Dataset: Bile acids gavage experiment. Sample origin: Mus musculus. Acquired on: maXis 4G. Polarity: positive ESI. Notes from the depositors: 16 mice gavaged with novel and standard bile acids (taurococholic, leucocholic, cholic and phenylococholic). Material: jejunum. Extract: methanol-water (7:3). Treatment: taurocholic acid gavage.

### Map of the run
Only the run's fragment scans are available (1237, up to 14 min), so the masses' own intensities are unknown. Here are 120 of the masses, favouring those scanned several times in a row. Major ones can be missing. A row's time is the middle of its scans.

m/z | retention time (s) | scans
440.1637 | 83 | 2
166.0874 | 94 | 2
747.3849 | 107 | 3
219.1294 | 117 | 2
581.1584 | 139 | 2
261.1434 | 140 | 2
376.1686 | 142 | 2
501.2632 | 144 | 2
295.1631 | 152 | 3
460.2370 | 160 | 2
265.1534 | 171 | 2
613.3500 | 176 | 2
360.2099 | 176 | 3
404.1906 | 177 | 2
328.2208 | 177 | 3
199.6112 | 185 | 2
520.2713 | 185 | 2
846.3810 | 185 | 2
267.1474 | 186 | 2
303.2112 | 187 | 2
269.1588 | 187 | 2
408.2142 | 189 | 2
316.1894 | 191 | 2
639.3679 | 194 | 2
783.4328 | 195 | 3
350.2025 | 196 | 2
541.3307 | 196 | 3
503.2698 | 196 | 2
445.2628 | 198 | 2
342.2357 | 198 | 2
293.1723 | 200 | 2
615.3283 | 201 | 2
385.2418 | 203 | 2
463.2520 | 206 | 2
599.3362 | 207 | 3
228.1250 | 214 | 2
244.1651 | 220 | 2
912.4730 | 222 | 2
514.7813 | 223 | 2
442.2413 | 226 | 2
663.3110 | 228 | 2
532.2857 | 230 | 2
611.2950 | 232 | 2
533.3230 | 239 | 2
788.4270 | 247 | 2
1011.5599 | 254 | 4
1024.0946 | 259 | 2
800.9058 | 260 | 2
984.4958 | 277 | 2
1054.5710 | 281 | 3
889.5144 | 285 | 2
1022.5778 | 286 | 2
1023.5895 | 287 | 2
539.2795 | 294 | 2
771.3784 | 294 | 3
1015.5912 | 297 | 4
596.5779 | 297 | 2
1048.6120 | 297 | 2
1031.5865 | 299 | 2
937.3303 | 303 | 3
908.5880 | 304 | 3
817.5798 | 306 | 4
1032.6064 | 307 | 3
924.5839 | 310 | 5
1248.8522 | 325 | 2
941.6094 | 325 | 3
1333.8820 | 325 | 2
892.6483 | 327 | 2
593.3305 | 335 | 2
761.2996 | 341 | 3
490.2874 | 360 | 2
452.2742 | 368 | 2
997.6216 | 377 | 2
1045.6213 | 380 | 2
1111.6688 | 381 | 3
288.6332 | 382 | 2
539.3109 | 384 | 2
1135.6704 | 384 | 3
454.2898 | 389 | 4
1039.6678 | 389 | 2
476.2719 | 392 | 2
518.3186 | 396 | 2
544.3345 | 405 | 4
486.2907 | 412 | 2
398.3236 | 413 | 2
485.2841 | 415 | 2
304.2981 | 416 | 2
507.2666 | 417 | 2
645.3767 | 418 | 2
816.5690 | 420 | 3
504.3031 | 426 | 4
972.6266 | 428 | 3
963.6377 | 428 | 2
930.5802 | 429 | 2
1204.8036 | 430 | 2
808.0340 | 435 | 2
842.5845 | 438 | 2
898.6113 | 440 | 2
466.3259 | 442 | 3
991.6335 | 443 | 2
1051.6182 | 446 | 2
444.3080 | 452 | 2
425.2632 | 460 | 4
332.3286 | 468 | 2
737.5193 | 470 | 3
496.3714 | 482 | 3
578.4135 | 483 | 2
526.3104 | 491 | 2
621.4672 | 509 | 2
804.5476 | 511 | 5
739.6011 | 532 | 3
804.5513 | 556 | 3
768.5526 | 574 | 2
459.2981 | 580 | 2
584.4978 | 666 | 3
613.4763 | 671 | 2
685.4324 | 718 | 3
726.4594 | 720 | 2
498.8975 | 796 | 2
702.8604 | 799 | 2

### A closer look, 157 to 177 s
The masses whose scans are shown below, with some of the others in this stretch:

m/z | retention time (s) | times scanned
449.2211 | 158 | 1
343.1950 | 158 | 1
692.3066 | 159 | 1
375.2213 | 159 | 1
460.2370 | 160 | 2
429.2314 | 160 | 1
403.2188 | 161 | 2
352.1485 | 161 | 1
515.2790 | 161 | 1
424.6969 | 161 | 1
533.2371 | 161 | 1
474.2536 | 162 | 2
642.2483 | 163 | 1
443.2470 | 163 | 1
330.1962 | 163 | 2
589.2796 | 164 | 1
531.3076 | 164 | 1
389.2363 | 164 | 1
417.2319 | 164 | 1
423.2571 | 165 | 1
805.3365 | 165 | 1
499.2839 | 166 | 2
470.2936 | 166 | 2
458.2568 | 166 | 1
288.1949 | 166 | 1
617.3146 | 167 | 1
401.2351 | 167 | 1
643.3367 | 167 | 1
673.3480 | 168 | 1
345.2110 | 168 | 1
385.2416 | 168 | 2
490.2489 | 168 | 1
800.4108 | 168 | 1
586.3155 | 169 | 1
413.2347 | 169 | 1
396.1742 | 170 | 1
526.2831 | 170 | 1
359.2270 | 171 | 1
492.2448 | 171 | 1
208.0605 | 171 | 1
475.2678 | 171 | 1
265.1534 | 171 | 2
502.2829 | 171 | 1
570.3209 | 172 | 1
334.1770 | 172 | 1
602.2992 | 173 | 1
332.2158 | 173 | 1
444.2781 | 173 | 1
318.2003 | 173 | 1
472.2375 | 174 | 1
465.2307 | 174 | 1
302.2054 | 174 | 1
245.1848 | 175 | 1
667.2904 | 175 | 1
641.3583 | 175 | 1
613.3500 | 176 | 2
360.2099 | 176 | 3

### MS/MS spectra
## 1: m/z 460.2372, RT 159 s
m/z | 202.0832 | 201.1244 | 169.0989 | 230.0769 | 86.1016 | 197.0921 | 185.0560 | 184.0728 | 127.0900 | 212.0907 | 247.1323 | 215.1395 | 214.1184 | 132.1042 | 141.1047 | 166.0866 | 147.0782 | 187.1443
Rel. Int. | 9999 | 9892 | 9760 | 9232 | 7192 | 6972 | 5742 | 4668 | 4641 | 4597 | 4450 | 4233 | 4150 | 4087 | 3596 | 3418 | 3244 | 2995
No confident formula. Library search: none.

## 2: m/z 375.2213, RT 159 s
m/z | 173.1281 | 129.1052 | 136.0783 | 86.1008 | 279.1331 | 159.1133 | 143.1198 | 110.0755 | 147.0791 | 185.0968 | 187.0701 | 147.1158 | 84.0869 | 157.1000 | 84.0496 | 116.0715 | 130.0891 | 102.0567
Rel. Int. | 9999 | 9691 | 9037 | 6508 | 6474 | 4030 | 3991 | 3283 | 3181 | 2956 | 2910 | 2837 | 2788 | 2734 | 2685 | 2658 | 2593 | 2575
Low-mass fragments fit 159.1133 C7H15N2O2+, 116.0715 C5H10NO2+. No confident formula. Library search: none.

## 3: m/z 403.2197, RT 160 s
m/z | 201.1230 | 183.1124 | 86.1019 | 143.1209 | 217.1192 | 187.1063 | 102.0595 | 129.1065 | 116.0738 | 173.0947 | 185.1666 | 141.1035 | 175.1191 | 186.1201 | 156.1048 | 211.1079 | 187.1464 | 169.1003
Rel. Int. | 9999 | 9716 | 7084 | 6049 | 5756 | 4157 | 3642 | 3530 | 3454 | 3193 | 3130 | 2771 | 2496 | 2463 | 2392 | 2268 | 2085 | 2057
No confident formula. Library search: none.

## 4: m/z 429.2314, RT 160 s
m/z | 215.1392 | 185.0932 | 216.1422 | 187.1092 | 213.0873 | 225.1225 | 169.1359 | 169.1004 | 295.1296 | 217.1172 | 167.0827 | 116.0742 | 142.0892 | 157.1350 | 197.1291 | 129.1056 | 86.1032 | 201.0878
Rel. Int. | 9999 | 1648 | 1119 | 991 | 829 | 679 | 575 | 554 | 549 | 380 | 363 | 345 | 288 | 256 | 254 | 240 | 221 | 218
Best ion formula, uncertain: C19H33N4O7+. This scan alone may not settle the call.
Assigned peaks:
169.1004 C13H13+
185.0932 C8H13N2O3+
213.0873 C9H13N2O4+
215.1392 C10H19N2O3+
225.1225 C11H17N2O3+
295.1296 C14H19N2O5+

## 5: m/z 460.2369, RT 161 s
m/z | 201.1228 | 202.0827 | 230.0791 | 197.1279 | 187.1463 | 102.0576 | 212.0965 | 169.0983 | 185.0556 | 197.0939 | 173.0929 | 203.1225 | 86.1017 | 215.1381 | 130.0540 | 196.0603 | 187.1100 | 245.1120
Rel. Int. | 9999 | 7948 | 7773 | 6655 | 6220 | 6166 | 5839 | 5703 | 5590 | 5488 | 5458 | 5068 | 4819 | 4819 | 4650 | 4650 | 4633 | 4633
Likely formula C19H33N5O8 ([M+H]+, ion C19H34N5O8+). This scan alone may not settle the call.
Chance of each structure for C19H33N5O8 [M+H]+:
CC(C)CC(NC(=O)C(CC(=O)O)NC(=O)C(CC(N)=O)NC(=O)C(N)C(C)C)C(=O)O 0.14
CCC(C)C(NC(=O)C(CC(=O)O)NC(=O)C(CC(N)=O)NC(=O)C(N)C(C)C)C(=O)O (in silico) 0.03
none of these 0.83
Assigned peaks:
169.0983 C8H13N2O2+
173.0929 C7H13N2O3+
185.0556 C7H9N2O4+
187.1100 C11H13N3+•
196.0603 C9H10NO4+
197.0939 C12H11N3+•
197.1279 C10H17N2O2+
201.1228 C9H17N2O3+
202.0827 C7H12N3O4+
245.1120 C8H15N5O4+•

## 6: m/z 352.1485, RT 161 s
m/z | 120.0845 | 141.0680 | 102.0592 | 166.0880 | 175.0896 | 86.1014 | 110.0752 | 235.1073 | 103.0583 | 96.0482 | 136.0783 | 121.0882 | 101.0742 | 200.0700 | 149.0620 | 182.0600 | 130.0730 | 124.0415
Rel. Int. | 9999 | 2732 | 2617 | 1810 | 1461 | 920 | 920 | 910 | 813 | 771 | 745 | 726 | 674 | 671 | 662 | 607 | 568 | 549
The ion is C16H22N3O6+. This scan alone may not settle the call. Some main peaks are unassigned, so the spectrum may be mixed.

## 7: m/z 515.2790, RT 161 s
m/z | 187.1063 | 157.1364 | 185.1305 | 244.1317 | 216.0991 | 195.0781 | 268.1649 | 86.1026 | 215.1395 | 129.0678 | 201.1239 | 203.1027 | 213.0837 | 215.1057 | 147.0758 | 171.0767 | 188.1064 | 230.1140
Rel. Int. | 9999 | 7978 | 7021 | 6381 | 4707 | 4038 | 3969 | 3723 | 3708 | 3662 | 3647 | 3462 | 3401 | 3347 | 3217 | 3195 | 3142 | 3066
Low-mass fragments fit 171.0767 C7H11N2O3+, 147.0758 C5H11N2O3+. No confident formula. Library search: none.

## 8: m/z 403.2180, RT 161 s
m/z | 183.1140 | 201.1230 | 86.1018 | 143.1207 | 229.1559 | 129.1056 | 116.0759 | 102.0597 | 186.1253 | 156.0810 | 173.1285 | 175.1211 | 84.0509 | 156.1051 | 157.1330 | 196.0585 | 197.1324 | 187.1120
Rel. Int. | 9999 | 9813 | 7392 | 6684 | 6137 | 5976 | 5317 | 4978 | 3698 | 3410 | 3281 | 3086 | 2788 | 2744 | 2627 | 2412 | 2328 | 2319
Best ion formula, uncertain: C17H31N4O7+. This scan alone may not settle the call.

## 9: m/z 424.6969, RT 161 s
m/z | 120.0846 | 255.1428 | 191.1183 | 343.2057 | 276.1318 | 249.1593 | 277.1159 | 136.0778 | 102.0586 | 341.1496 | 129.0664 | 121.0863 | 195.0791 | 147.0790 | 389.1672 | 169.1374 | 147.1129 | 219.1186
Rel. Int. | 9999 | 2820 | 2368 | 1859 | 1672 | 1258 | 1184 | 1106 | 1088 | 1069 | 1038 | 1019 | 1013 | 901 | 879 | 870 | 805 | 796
Low-mass fragments fit 147.1129 C6H15N2O2+. No confident formula. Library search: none.

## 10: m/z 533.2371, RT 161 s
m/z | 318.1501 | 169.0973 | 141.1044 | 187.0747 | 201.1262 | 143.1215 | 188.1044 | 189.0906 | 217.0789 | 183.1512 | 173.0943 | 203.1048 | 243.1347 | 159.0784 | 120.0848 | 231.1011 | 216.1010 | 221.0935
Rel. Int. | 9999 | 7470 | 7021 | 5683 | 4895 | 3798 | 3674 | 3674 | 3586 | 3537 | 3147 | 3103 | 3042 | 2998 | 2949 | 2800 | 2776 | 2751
Low-mass fragments fit 169.0973 C8H13N2O2+. No confident formula. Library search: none.

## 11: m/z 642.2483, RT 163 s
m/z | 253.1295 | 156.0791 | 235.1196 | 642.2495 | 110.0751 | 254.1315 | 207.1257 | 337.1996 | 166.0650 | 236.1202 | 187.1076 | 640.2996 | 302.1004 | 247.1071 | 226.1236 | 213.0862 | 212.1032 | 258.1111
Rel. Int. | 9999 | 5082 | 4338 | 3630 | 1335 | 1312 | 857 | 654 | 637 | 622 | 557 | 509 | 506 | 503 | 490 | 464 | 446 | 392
Likely formula C29H35N7O10 ([M+H]+, ion C29H36N7O10+). Likely class: Polypeptides.
Chance of each structure for C29H35N7O10 [M+H]+:
O=C(O)CC(NC(=O)C(Cc1ccc(O)cc1)NC(=O)C1CCC(=O)N1)C(=O)N1CCCC1C(=O)NC(Cc1cnc[nH]1)C(=O)O (in silico) 0.22
none of these 0.78
Assigned peaks:
166.0650 C12H8N+
187.1076 C8H15N2O3+
212.1032 C9H14N3O3+
226.1236 C15H16NO+
235.1196 C11H15N4O2+
247.1071 C13H15N2O3+
302.1004 C12H12N7O3+
642.2495 precursor

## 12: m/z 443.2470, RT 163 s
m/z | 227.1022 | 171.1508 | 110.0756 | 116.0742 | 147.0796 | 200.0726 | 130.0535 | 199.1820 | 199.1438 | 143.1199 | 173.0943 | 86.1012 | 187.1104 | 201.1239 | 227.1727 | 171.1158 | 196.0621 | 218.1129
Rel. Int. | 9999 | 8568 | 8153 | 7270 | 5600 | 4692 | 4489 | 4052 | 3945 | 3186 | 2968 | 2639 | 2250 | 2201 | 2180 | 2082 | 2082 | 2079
The ion is C20H35N4O7+. This scan alone may not settle the call.

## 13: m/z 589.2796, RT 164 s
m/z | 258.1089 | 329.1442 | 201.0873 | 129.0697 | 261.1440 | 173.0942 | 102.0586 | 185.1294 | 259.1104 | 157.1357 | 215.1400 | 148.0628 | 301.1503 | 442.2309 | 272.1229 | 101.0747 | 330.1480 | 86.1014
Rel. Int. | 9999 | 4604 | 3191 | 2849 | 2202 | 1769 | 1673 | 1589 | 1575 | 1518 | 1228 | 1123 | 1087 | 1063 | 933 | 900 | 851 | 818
Likely formula C24H40N6O11 ([M+H]+, ion C24H41N6O11+). Likely class: Carboxylic acids and derivatives.
Assigned peaks:
129.0697 C10H9+
148.0628 C6H6N5+
173.0942 C10H11N3+•
185.1294 C9H17N2O2+
201.0873 C8H13N2O4+
215.1400 C10H19N2O3+
258.1089 C10H16N3O5+
261.1440 C11H21N2O5+

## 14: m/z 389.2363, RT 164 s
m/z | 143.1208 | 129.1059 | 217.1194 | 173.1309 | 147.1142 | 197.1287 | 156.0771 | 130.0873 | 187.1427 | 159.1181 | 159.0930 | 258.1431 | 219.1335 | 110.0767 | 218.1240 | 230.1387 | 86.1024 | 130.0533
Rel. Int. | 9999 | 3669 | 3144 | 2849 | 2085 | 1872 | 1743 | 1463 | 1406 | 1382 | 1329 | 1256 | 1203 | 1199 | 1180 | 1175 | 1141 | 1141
The ion is C17H33N4O6+. This scan alone may not settle the call.

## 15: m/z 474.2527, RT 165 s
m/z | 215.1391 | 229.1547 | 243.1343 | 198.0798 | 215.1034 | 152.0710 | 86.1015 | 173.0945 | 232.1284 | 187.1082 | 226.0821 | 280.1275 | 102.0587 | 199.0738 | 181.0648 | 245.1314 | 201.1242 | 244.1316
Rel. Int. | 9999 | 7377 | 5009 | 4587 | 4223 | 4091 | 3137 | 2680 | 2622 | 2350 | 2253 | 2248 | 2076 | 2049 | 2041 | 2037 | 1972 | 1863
Low-mass fragments fit 152.0710 C8H10NO2+. No confident formula. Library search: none.

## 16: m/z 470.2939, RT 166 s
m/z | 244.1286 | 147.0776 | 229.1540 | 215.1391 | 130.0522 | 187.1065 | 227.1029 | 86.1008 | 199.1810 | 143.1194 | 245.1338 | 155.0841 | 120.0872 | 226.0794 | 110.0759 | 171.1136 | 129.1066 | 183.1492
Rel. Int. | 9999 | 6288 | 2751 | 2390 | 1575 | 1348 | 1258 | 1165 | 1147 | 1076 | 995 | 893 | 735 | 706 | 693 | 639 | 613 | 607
Best ion formula, uncertain: C21H44NO10+. The call may need more than this one scan. Some main peaks are unassigned, so the spectrum may be mixed.

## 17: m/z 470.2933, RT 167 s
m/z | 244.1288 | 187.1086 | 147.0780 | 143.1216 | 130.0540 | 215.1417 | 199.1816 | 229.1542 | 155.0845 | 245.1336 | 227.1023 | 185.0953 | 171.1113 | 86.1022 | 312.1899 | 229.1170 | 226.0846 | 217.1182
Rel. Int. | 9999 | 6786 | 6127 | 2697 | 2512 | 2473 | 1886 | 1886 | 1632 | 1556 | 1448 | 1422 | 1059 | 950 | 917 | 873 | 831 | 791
Best ion formula, uncertain: C21H44NO10+. The call may need more than this one scan. Some main peaks are unassigned, so the spectrum may be mixed.

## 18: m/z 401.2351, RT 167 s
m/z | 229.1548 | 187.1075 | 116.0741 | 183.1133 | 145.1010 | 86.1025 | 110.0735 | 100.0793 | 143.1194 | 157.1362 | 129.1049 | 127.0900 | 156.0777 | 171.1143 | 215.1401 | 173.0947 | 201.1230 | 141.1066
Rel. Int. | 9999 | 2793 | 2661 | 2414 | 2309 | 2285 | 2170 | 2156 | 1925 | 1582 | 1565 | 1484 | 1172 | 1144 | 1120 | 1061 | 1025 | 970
Low-mass fragments fit 145.1010 C11H13+. No confident formula. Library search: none.

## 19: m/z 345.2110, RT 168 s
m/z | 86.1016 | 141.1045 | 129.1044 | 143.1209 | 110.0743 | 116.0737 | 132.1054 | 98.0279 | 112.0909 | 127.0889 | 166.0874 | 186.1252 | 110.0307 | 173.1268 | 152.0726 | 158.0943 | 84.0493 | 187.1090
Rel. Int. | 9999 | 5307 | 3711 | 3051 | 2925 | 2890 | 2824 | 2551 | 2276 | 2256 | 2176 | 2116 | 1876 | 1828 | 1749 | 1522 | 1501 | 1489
The ion is C15H29N4O5+. This scan alone may not settle the call. Some main peaks are unassigned, so the spectrum may be mixed.

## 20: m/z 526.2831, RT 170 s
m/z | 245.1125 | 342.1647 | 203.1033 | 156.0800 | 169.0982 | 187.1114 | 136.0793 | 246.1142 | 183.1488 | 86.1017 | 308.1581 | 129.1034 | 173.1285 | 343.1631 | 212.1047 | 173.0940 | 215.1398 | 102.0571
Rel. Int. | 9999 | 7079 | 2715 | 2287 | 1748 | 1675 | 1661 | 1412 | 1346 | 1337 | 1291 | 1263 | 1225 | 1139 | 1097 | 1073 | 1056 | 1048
No confident formula. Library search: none.

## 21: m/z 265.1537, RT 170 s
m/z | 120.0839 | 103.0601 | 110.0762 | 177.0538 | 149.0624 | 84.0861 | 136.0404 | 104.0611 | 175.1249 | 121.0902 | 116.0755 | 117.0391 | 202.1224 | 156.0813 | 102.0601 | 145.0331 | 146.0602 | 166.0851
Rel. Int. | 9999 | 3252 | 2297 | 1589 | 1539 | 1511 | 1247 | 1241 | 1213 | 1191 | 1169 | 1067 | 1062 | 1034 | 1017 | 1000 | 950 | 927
Likely formula C14H20N2O3 ([M+H]+, ion C14H21N2O3+). Some main peaks are unassigned, so the spectrum may be mixed.

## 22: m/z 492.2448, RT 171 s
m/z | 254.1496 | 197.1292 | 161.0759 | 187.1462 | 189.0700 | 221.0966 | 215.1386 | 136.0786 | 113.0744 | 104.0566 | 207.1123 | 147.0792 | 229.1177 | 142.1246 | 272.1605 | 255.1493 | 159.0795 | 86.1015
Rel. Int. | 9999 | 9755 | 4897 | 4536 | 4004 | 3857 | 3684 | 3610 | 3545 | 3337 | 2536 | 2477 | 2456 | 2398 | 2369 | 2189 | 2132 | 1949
Best ion formula, uncertain: C28H34N3O5+. This scan alone may not settle the call.
Assigned peaks:
147.0792 C8H9N3+•
159.0795 C9H9N3+•
189.0700 C15H9+
197.1292 C10H17N2O2+
207.1123 C11H15N2O2+
215.1386 C10H19N2O3+
221.0966 C16H13O+
229.1177 C10H17N2O4+
254.1496 C12H20N3O3+
255.1493 C16H19N2O+
272.1605 C12H22N3O4+

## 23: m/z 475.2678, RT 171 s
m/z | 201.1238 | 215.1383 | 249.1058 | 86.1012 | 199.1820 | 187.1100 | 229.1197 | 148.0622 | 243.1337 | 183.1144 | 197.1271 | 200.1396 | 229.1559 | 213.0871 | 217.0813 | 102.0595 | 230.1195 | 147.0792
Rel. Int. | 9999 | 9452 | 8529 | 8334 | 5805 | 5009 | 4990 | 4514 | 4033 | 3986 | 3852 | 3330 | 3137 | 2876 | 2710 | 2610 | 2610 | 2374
No confident formula. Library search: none.

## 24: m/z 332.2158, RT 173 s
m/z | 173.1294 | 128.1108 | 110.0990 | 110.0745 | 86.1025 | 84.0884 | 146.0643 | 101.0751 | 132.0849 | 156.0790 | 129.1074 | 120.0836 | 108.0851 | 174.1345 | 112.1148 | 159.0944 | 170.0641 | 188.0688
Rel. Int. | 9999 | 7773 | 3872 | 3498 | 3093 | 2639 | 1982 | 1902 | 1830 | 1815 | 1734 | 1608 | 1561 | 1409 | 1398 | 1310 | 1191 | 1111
The ion is C15H30N3O5+. This scan alone may not settle the call. Some main peaks are unassigned, so the spectrum may be mixed.

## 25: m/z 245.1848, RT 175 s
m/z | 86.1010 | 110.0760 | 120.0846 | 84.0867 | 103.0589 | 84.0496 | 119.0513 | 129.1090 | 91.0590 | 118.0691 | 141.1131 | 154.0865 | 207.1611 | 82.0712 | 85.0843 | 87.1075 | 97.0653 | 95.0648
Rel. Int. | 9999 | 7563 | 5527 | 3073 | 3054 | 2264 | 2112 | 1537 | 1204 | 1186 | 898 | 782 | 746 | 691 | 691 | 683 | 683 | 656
The ion is C12H25N2O3+. This scan alone may not settle the call. Some main peaks are unassigned, so the spectrum may be mixed.

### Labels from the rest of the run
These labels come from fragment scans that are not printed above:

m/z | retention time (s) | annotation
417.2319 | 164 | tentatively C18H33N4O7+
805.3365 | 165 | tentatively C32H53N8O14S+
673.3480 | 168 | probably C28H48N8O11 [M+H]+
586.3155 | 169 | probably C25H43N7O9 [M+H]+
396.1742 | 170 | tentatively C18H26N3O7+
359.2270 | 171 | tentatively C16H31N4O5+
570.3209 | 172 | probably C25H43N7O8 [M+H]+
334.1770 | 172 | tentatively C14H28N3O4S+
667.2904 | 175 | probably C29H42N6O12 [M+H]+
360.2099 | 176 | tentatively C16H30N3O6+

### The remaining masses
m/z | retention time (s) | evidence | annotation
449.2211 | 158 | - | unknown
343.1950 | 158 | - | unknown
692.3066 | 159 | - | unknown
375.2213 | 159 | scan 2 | unknown
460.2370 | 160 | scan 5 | probably C19H33N5O8 [M+H]+
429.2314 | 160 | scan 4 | tentatively C19H33N4O7+
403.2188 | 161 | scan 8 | tentatively C17H31N4O7+
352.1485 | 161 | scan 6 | probably C16H22N3O6+ (the spectrum may be mixed)
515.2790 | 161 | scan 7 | unknown
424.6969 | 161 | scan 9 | unknown
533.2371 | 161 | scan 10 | unknown
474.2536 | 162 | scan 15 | unknown
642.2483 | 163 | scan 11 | probably C29H35N7O10 [M+H]+
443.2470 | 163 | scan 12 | probably C20H35N4O7+
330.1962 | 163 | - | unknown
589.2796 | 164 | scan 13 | probably C24H40N6O11 [M+H]+
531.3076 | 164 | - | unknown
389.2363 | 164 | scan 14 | probably C17H33N4O6+
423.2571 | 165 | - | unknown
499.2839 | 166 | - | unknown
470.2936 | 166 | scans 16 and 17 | tentatively C21H44NO10+ (the spectrum may be mixed)
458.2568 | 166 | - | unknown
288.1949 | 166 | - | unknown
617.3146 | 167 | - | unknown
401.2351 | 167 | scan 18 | unknown
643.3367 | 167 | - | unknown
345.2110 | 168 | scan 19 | probably C15H29N4O5+ (the spectrum may be mixed)
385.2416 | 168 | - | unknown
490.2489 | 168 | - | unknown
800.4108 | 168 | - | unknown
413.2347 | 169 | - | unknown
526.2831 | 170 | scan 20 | unknown
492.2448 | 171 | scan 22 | tentatively C28H34N3O5+
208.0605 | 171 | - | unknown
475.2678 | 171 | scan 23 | unknown
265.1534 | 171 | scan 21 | probably C14H20N2O3 [M+H]+ (the spectrum may be mixed)
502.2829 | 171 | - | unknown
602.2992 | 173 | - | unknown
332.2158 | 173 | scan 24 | probably C15H30N3O5+ (the spectrum may be mixed)
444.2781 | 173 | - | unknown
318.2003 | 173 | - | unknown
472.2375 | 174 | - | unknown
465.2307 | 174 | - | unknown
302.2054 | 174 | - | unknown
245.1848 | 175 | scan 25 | probably C12H25N2O3+ (the spectrum may be mixed)
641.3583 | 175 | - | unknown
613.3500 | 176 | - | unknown